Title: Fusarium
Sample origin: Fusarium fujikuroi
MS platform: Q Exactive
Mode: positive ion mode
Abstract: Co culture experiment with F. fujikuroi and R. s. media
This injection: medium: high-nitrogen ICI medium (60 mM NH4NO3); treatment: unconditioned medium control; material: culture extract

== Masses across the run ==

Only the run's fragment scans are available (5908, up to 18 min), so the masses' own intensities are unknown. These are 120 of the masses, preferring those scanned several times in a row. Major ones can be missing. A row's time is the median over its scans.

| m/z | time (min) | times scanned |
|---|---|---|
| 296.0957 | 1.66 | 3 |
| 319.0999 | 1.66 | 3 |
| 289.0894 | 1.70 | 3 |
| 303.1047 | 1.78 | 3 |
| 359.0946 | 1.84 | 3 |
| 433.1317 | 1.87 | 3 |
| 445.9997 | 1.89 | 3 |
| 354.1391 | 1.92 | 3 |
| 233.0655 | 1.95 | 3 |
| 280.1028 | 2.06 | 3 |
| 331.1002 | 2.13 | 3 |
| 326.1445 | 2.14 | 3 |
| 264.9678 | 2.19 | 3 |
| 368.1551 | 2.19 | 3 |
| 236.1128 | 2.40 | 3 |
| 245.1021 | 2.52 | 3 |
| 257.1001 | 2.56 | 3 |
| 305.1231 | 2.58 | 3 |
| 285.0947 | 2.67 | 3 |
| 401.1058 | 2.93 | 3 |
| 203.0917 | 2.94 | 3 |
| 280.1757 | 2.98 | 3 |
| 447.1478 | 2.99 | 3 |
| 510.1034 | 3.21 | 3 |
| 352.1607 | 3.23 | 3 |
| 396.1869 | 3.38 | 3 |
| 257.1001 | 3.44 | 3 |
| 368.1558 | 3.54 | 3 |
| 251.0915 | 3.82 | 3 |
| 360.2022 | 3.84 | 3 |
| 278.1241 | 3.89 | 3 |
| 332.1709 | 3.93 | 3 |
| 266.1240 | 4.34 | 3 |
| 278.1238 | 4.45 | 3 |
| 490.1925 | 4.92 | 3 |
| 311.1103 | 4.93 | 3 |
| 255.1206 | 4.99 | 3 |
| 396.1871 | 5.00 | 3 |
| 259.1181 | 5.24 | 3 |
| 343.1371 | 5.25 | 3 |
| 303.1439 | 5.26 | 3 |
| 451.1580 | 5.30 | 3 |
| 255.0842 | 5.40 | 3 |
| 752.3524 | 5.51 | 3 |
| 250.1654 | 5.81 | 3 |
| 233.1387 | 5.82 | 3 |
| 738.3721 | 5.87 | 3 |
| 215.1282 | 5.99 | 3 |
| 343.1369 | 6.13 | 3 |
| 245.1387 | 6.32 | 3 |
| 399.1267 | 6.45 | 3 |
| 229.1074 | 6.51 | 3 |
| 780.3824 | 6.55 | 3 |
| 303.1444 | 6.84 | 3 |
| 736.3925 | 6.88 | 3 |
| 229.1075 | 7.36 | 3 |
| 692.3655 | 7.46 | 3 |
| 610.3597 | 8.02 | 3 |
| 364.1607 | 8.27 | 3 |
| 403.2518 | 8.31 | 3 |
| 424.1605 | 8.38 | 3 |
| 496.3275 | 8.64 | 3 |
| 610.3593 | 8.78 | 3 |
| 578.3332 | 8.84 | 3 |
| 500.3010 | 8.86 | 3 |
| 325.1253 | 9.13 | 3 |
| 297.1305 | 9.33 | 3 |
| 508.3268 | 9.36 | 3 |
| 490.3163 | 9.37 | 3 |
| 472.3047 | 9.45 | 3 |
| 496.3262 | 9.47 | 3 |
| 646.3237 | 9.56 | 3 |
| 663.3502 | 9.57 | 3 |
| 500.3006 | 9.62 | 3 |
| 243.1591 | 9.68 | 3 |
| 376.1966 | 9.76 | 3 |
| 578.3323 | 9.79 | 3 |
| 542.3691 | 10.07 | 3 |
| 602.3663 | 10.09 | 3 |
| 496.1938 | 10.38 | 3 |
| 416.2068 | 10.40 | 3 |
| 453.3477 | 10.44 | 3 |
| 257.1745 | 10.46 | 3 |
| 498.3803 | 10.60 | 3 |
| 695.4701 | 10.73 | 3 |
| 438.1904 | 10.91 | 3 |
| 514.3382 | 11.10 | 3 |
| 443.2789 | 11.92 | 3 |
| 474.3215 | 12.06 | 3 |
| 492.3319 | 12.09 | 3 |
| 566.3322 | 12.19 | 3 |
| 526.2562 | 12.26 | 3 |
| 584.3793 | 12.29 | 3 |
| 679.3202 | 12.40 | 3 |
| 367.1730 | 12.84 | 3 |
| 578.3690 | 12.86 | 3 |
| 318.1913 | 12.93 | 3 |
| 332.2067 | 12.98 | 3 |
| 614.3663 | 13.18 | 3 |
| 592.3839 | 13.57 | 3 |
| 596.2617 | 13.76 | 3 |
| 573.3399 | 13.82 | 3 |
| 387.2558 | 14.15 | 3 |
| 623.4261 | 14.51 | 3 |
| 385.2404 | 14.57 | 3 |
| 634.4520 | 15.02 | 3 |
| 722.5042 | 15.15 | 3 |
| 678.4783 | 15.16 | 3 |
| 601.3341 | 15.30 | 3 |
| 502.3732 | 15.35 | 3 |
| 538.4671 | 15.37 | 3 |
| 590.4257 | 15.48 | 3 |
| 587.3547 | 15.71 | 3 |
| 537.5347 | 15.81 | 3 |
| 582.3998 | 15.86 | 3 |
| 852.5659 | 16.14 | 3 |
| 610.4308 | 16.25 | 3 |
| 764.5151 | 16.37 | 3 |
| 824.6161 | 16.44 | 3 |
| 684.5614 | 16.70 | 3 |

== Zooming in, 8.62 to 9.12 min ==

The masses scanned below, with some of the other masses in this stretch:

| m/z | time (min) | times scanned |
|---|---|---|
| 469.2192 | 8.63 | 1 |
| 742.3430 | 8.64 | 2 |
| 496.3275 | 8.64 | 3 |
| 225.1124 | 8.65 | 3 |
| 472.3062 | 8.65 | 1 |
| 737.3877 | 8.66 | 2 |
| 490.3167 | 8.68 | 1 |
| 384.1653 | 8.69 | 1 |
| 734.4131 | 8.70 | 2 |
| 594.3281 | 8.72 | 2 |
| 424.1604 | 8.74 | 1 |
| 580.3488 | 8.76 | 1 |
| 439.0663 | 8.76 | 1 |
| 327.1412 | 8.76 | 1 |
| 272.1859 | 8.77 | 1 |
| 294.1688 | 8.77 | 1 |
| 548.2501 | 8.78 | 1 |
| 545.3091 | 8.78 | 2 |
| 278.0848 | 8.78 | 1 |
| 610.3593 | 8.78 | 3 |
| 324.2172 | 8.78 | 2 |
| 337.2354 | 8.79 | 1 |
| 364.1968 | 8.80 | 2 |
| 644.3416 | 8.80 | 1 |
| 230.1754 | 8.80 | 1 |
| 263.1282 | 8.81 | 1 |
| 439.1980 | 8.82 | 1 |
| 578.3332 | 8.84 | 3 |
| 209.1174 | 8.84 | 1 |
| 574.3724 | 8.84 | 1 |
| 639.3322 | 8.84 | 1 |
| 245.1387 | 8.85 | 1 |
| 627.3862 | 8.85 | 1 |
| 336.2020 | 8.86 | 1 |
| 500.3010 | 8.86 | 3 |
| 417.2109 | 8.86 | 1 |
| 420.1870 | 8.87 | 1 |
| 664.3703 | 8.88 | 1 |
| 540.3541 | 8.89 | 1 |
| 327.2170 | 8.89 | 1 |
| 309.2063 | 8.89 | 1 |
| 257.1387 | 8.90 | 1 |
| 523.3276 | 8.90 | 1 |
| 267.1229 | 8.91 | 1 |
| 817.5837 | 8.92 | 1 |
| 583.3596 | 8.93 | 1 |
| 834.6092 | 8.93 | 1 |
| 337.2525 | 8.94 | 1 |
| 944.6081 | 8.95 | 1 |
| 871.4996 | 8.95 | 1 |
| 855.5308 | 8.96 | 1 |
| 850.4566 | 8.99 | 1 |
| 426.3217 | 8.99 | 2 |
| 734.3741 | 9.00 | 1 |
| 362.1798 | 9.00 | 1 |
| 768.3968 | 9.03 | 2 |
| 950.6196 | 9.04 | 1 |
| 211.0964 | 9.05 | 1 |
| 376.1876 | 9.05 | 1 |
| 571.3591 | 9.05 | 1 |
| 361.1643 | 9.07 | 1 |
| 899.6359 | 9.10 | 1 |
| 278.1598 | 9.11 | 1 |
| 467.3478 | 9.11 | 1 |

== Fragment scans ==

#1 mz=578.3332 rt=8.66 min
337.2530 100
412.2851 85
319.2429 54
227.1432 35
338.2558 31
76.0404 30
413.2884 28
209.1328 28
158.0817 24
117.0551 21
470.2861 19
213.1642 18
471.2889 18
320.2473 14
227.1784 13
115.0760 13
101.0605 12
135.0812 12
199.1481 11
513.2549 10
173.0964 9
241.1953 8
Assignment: Low-mass fragments fit 135.0812 C9H11O+, 117.0551 C5H9O3+, 115.0760 C6H11O2+, 101.0605 C5H9O2+, 76.0404 C2H6NO2+. No formula scored well. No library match.

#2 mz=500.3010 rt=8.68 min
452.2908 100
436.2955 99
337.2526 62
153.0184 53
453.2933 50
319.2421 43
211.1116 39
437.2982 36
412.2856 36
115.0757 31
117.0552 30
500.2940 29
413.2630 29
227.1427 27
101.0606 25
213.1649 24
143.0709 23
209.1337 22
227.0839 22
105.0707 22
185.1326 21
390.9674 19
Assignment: Low-mass fragments fit 117.0552 C5H9O3+, 105.0707 C8H9+, 101.0606 C5H9O2+. No formula scored well. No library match.

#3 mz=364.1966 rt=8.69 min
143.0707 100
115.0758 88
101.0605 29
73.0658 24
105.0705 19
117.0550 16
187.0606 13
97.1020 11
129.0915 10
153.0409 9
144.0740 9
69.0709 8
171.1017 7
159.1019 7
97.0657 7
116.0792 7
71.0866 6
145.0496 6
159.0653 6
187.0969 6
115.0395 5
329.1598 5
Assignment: Likely formula C16H26O8 ([M+NH4]+, ion C16H30NO8+). Confidence 0.78.
Peak assignments: m/z 69.0709 C5H9+ | m/z 71.0866 C5H11+ | m/z 73.0658 C4H9O+ | m/z 97.0657 C6H9O+ | m/z 97.1020 C7H13+ | m/z 101.0605 C5H9O2+ | m/z 105.0705 C8H9+ | m/z 115.0395 C5H7O3+ | m/z 115.0758 C6H11O2+ | m/z 117.0550 C5H9O3+ | m/z 129.0915 C7H13O2+ | m/z 145.0496 C6H9O4+ | m/z 153.0409 C4H9O6+ | m/z 159.0653 C7H11O4+ | m/z 159.1019 C8H15O3+ | m/z 171.1017 C9H15O3+ | m/z 187.0606 C8H11O5+ | m/z 187.0969 C9H15O4+ | m/z 329.1598 C16H25O7+

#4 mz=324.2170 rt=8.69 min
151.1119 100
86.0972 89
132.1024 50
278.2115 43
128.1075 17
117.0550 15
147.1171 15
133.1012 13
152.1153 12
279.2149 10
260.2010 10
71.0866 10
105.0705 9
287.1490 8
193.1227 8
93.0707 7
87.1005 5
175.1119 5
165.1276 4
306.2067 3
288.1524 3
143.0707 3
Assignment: Neutral formula C18H29NO4 ([M+H]+); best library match JA-L-Ile, SMILES CCC=CCC1C(=O)CCC1CC(=O)NC(C(=O)O)C(C)CC. Stereochemistry is not determined. (Organic acids and derivatives / Carboxylic acids and derivatives).
Peak assignments: m/z 86.0972 C5H12N+ | m/z 93.0707 C7H9+ | m/z 105.0705 C8H9+ | m/z 128.1075 C7H14NO+ | m/z 132.1024 C6H14NO2+ | m/z 133.1012 C10H13+ | m/z 147.1171 C11H15+ | m/z 151.1119 C10H15O+ | m/z 165.1276 C11H17O+ | m/z 175.1119 C12H15O+ | m/z 193.1227 C12H17O2+ | m/z 260.2010 C17H26NO+ | m/z 278.2115 C17H28NO2+ | m/z 306.2067 C18H28NO3+

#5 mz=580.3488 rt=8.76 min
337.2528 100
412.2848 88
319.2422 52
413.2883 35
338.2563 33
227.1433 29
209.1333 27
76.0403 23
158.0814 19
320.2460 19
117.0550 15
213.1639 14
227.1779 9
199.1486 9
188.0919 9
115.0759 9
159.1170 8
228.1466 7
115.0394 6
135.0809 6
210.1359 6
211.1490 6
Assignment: Likely formula C31H49NO9 ([M+H]+, ion C31H50NO9+). Confidence 0.81. Likely class: Steroids and steroid derivatives.
Peak assignments: m/z 76.0403 C2H6NO2+ | m/z 115.0394 C5H7O3+ | m/z 115.0759 C6H11O2+ | m/z 117.0550 C5H9O3+ | m/z 135.0809 C9H11O+ | m/z 158.0814 C7H12NO3+ | m/z 159.1170 C12H15+ | m/z 188.0919 C8H14NO4+ | m/z 199.1486 C15H19+ | m/z 209.1333 C16H17+ | m/z 211.1490 C16H19+ | m/z 213.1639 C16H21+ | m/z 227.1433 C16H19O+ | m/z 337.2528 C24H33O+ | m/z 412.2848 C26H38NO3+

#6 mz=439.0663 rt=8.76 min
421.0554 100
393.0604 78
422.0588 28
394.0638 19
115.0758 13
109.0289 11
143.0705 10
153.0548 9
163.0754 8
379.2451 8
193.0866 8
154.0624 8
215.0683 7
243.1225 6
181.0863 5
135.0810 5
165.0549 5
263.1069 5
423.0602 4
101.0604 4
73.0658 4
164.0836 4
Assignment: Best ion formula, uncertain: C22H15O10+. Confidence 0.85.
Peak assignments: m/z 109.0289 C6H5O2+ | m/z 393.0604 C21H13O8+ | m/z 421.0554 C22H13O9+

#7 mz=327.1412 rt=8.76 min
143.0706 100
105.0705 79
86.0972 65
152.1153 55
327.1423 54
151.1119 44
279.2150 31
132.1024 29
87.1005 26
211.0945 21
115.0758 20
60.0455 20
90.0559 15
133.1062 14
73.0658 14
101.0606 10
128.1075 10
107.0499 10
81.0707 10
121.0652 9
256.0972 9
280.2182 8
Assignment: Low-mass fragments fit 107.0499 C7H7O+, 105.0705 C8H9+, 101.0606 C5H9O2+, 90.0559 C3H8NO2+, 86.0972 C5H12N+, 81.0707 C6H9+, 73.0658 C4H9O+, 60.0455 C2H6NO+. Often a marker: 86.0972 (leucine or isoleucine immonium); isomers are possible. No formula scored well. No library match.

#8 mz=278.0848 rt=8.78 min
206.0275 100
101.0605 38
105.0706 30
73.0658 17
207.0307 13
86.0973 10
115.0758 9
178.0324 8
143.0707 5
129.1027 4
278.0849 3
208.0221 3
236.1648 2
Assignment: Tentative formulas, best first: C14H16NO3S+ 0.77; C8H17NNaO8+ 0.22. The first would be C14H15NO3S as [M+H]+. Assuming C14H16NO3S+: fragments: 206.0275 C10H8NO2S+, 178.0324 C9H8NOS+, 115.0758 C6H11O2+, 105.0706 C8H9+, 101.0605 C5H9O2+, 73.0658 C4H9O+. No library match.

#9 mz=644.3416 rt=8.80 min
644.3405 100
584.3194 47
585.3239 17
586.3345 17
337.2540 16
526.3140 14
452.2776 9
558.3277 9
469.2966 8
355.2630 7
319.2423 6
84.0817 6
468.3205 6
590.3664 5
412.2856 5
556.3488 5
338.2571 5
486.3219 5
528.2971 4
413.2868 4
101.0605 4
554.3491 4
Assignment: Low-mass fragments fit 101.0605 C5H9O2+, 84.0817 C5H10N+. No formula scored well. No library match.

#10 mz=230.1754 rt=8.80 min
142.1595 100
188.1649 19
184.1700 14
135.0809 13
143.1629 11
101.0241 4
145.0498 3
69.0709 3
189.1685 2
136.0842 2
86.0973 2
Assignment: [M+H]+ of C12H23NO3; a weak lead is 2-acetamidodecanoic acid, CCCCCCCCC(NC(C)=O)C(=O)O or something close to it. Confidence 0.50. Likely class: Carboxylic acids and derivatives.
Peak assignments: m/z 101.0241 C4H5O3+ | m/z 135.0809 C9H11O+ | m/z 142.1595 C9H20N+ | m/z 184.1700 C11H22NO+ | m/z 188.1649 C10H22NO2+
Ranked candidates for C12H23NO3 [M+H]+: 0.16 2-acetamidodecanoic acid, CCCCCCCCC(NC(C)=O)C(=O)O | 0.84 other

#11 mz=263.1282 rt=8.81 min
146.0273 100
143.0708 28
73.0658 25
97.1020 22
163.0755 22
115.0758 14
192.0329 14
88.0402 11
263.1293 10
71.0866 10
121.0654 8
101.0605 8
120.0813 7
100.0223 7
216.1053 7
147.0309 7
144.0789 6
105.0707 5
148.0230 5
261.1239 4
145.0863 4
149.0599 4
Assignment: Best ion formula, uncertain: C15H19O4+. Much of the strong signal is not assigned to this ion.

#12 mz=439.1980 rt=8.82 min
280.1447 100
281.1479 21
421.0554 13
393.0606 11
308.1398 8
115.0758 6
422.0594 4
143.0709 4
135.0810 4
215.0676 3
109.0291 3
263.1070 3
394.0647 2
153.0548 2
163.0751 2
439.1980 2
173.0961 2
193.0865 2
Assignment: Likely formula C23H26N4O5 ([M+H]+, ion C23H27N4O5+). Confidence 0.88. Likely class: Carboxylic acids and derivatives.
Peak assignments: m/z 115.0758 C6H11O2+ | m/z 280.1447 C17H18N3O+ | m/z 308.1398 C18H18N3O2+ | m/z 439.1980 precursor

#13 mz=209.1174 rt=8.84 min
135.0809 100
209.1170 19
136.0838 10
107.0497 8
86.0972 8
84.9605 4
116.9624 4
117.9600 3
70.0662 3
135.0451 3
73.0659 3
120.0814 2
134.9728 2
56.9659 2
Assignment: Composition C12H17O3+; not identified further. Possibly formed in the source. Confidence 0.99.
Peak assignments: m/z 107.0497 C7H7O+ | m/z 135.0809 C9H11O+ | m/z 209.1170 precursor

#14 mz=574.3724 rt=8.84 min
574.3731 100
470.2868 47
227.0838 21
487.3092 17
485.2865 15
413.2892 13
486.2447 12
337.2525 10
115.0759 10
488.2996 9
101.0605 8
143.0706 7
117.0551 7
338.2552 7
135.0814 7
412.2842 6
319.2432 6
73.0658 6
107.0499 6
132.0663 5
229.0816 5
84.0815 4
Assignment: Low-mass fragments fit 135.0814 C9H11O+, 132.0663 C5H10NO3+, 117.0551 C5H9O3+, 115.0759 C6H11O2+, 107.0499 C7H7O+, 101.0605 C5H9O2+, 84.0815 C5H10N+, 73.0658 C4H9O+. Tentative formulas, best first: C31H53NNaO7+ 0.09. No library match.

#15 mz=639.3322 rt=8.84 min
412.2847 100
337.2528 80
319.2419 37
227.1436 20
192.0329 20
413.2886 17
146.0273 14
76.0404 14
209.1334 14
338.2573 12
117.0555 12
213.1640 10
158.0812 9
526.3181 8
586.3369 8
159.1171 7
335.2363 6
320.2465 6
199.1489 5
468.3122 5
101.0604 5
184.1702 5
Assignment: Low-mass fragments fit 159.1171 C12H15+, 117.0555 C5H9O3+, 76.0404 C2H6NO2+. No formula scored well. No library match.

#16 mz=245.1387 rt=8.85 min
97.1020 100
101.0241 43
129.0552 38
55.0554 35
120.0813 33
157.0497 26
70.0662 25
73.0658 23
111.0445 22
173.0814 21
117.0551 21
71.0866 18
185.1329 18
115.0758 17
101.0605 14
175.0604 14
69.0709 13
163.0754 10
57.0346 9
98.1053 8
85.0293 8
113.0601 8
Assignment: Low-mass fragments fit 129.0552 C6H9O3+, 120.0813 C8H10N+, 117.0551 C5H9O3+, 111.0445 C6H7O2+, 101.0605 C5H9O2+, 101.0241 C4H5O3+, 97.1020 C7H13+, 85.0293 C4H5O2+, 73.0658 C4H9O+, 71.0866 C5H11+, 70.0662 C4H8N+, 69.0709 C5H9+, 57.0346 C3H5O+. Often a marker: 120.0813 (phenylalanine immonium), 70.0662 (proline immonium); isomers are possible. No formula scored well. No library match.

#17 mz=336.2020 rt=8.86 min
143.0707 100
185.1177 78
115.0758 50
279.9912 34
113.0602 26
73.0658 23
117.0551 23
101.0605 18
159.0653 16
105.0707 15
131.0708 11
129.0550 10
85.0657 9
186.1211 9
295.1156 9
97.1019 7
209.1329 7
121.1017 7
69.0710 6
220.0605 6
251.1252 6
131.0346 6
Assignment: Best ion formula, uncertain: C15H30NO7+. The call may need more than this one scan. Confidence 0.67.
Peak assignments: m/z 69.0710 C5H9+ | m/z 73.0658 C4H9O+ | m/z 85.0657 C5H9O+ | m/z 97.1019 C7H13+ | m/z 101.0605 C5H9O2+ | m/z 105.0707 C8H9+ | m/z 113.0602 C6H9O2+ | m/z 115.0758 C6H11O2+ | m/z 117.0551 C5H9O3+ | m/z 121.1017 C9H13+ | m/z 129.0550 C6H9O3+ | m/z 131.0346 C5H7O4+ | m/z 131.0708 C6H11O3+ | m/z 159.0653 C7H11O4+ | m/z 185.1177 C10H17O3+

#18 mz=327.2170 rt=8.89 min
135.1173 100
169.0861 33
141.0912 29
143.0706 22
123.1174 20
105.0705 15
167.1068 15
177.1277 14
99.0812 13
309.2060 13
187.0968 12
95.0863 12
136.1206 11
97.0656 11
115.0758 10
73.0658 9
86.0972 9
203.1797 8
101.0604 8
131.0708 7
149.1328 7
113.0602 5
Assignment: Composition C18H31O5+; not identified further. Confidence 0.97.
Peak assignments: m/z 73.0658 C4H9O+ | m/z 95.0863 C7H11+ | m/z 97.0656 C6H9O+ | m/z 99.0812 C6H11O+ | m/z 101.0604 C5H9O2+ | m/z 105.0705 C8H9+ | m/z 113.0602 C6H9O2+ | m/z 115.0758 C6H11O2+ | m/z 123.1174 C9H15+ | m/z 131.0708 C6H11O3+ | m/z 135.1173 C10H15+ | m/z 141.0912 C8H13O2+ | m/z 149.1328 C11H17+ | m/z 167.1068 C10H15O2+ | m/z 169.0861 C9H13O3+ | m/z 177.1277 C12H17O+ | m/z 187.0968 C9H15O4+ | m/z 203.1797 C15H23+ | m/z 309.2060 C18H29O4+

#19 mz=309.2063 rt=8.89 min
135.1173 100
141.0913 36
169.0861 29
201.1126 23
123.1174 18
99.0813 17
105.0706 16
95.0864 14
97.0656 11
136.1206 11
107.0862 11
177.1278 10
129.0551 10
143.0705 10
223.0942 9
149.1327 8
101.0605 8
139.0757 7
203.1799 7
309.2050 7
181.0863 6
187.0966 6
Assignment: Composition C18H29O4+; not identified further. Another ion of the same compound would help confirm this. Confidence 0.96.
Peak assignments: m/z 95.0864 C7H11+ | m/z 97.0656 C6H9O+ | m/z 99.0813 C6H11O+ | m/z 101.0605 C5H9O2+ | m/z 105.0706 C8H9+ | m/z 107.0862 C8H11+ | m/z 123.1174 C9H15+ | m/z 129.0551 C6H9O3+ | m/z 135.1173 C10H15+ | m/z 139.0757 C8H11O2+ | m/z 141.0913 C8H13O2+ | m/z 149.1327 C11H17+ | m/z 169.0861 C9H13O3+ | m/z 177.1278 C12H17O+ | m/z 181.0863 C10H13O3+ | m/z 187.0966 C9H15O4+ | m/z 201.1126 C10H17O4+ | m/z 203.1799 C15H23+ | m/z 309.2050 precursor

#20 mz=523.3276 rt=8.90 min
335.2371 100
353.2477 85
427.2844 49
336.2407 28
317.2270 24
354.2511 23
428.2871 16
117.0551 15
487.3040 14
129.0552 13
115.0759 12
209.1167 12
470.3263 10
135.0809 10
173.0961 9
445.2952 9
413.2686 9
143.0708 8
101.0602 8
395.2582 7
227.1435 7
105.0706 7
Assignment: Low-mass fragments fit 129.0552 C6H9O3+, 117.0551 C5H9O3+, 115.0759 C6H11O2+, 105.0706 C8H9+, 101.0602 C5H9O2+. No formula scored well. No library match.

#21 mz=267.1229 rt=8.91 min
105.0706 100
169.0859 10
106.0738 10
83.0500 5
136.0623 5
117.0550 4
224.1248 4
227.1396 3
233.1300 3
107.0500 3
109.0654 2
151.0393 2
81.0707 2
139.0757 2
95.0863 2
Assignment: Likely formula C14H18O5 ([M+H]+, ion C14H19O5+). Confidence 0.75.
Peak assignments: m/z 83.0500 C5H7O+ | m/z 105.0706 C8H9+ | m/z 117.0550 C5H9O3+ | m/z 169.0859 C9H13O3+

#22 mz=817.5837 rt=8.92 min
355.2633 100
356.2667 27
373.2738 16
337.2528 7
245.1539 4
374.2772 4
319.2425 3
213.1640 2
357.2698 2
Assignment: Composition C48H81O10+; not identified further. Confidence 1.00. Likely class: Steroids and steroid derivatives.
Peak assignments: m/z 245.1539 C16H21O2+ | m/z 337.2528 C24H33O+ | m/z 355.2633 C24H35O2+ | m/z 373.2738 C24H37O3+

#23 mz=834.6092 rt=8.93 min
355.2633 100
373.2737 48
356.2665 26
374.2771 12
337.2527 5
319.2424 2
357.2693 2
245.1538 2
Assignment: Composition C48H84NO10+; not identified further. Confidence 0.97. Likely class: Steroids and steroid derivatives.
Peak assignments: m/z 337.2527 C24H33O+ | m/z 355.2633 C24H35O2+ | m/z 373.2737 C24H37O3+

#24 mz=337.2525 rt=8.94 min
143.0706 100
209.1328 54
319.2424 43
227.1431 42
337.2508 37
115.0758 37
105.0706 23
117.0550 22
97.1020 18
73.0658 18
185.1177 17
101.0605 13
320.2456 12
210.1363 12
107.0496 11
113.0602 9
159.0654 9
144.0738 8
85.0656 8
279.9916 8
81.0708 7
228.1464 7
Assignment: Composition C24H33O+; not identified further. Possibly formed in the source.

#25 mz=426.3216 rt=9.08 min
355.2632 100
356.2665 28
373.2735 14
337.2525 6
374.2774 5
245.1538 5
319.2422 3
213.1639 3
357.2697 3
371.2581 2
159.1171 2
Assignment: C24H40O5, seen as [M+NH4]+. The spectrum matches cholic acid, C1(O)CC2C(C(O)CC3CC(O)CCC32C)C2CCC(C(C)CCC(=O)O)C12C (MSI level 2). Stereochemistry is not determined.
Peak assignments: m/z 213.1639 C16H21+ | m/z 337.2525 C24H33O+ | m/z 355.2632 C24H35O2+

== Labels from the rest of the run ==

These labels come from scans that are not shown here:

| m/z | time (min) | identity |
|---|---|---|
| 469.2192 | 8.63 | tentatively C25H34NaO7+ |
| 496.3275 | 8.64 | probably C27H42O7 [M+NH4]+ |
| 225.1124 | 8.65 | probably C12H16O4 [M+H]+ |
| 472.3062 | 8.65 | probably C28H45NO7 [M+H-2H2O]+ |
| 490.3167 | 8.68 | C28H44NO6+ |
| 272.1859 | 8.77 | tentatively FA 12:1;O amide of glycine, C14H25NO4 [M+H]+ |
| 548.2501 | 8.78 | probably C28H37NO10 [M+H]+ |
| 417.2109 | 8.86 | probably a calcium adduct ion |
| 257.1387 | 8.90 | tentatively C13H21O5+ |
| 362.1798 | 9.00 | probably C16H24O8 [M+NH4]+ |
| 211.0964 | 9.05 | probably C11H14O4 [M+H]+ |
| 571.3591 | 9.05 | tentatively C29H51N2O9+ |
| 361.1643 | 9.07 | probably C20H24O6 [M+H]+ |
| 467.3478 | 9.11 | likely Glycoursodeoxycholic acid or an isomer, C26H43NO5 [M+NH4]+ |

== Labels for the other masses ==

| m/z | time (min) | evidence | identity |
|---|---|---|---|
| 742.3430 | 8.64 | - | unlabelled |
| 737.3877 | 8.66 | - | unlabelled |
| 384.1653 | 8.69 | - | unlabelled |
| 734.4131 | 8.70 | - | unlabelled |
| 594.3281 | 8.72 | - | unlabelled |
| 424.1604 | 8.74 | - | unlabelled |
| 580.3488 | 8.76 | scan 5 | probably C31H49NO9 [M+H]+ |
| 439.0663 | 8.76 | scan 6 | tentatively C22H15O10+ |
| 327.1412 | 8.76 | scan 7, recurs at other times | unlabelled (perhaps background, or a peak's tail) |
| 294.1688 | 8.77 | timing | probably [M+Na]+ of the molecule that gives 272.1859 (tentatively FA 12:1;O amide of glycine) |
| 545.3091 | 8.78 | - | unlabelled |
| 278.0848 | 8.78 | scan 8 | unlabelled |
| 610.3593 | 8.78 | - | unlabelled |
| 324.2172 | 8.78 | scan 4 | putatively JA-L-Ile or an isomer, C18H29NO4 [M+H]+ |
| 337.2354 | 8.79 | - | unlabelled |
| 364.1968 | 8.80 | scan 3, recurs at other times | probably C16H26O8 [M+NH4]+ (perhaps background, or a peak's tail) |
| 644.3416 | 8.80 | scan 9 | unlabelled |
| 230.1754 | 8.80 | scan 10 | tentatively 2-acetamidodecanoic acid or an isomer, C12H23NO3 [M+H]+ |
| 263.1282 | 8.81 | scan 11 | tentatively C15H19O4+ (the spectrum may be mixed) |
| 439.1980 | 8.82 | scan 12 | probably C23H26N4O5 [M+H]+ |
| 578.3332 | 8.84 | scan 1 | unlabelled |
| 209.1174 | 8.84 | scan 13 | C12H17O3+ |
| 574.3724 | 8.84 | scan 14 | unlabelled |
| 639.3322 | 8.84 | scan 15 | unlabelled |
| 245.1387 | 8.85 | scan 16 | unlabelled |
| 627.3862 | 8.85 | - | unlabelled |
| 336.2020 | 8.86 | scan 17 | tentatively C15H30NO7+ |
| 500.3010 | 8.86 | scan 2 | unlabelled |
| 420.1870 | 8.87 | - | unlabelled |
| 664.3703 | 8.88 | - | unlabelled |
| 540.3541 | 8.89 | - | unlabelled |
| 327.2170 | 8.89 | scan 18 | C18H31O5+ |
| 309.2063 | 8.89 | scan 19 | probably C18H29O4+ |
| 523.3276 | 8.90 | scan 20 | unlabelled |
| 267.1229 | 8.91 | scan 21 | probably C14H18O5 [M+H]+ |
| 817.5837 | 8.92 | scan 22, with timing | probably [2M+H]+ of the molecule that gives 426.3217 (putatively cholic acid) |
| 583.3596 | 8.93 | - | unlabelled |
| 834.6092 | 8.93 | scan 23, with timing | probably [2M+NH4]+ of the molecule that gives 426.3217 (putatively cholic acid) |
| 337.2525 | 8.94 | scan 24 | probably C24H33O+ |
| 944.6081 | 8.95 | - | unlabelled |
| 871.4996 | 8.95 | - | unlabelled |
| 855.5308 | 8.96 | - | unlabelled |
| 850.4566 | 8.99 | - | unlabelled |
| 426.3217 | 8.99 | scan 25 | putatively cholic acid, C24H40O5 [M+NH4]+ |
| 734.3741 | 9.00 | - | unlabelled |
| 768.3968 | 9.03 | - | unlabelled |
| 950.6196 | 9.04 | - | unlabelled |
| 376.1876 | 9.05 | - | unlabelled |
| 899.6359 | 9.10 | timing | probably [2M+H]+ of the molecule that gives 467.3478 (likely Glycoursodeoxycholic acid or an isomer) |
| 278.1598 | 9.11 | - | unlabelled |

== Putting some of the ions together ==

- At 8.77 min, 2 masses probably come from one molecule, tentatively FA 12:1;O amide of glycine (C14H25NO4): 272.1859 [M+H]+ and 294.1688 [M+Na]+.
- At 8.99 min, 3 masses probably come from one molecule, putatively cholic acid (C24H40O5): 426.3217 [M+NH4]+, 817.5837 [2M+H]+ and 834.6092 [2M+NH4]+.
- At 9.11 min, 2 masses probably come from one molecule, likely Glycoursodeoxycholic acid or an isomer (C26H43NO5): 467.3478 [M+NH4]+ and 899.6359 [2M+H]+.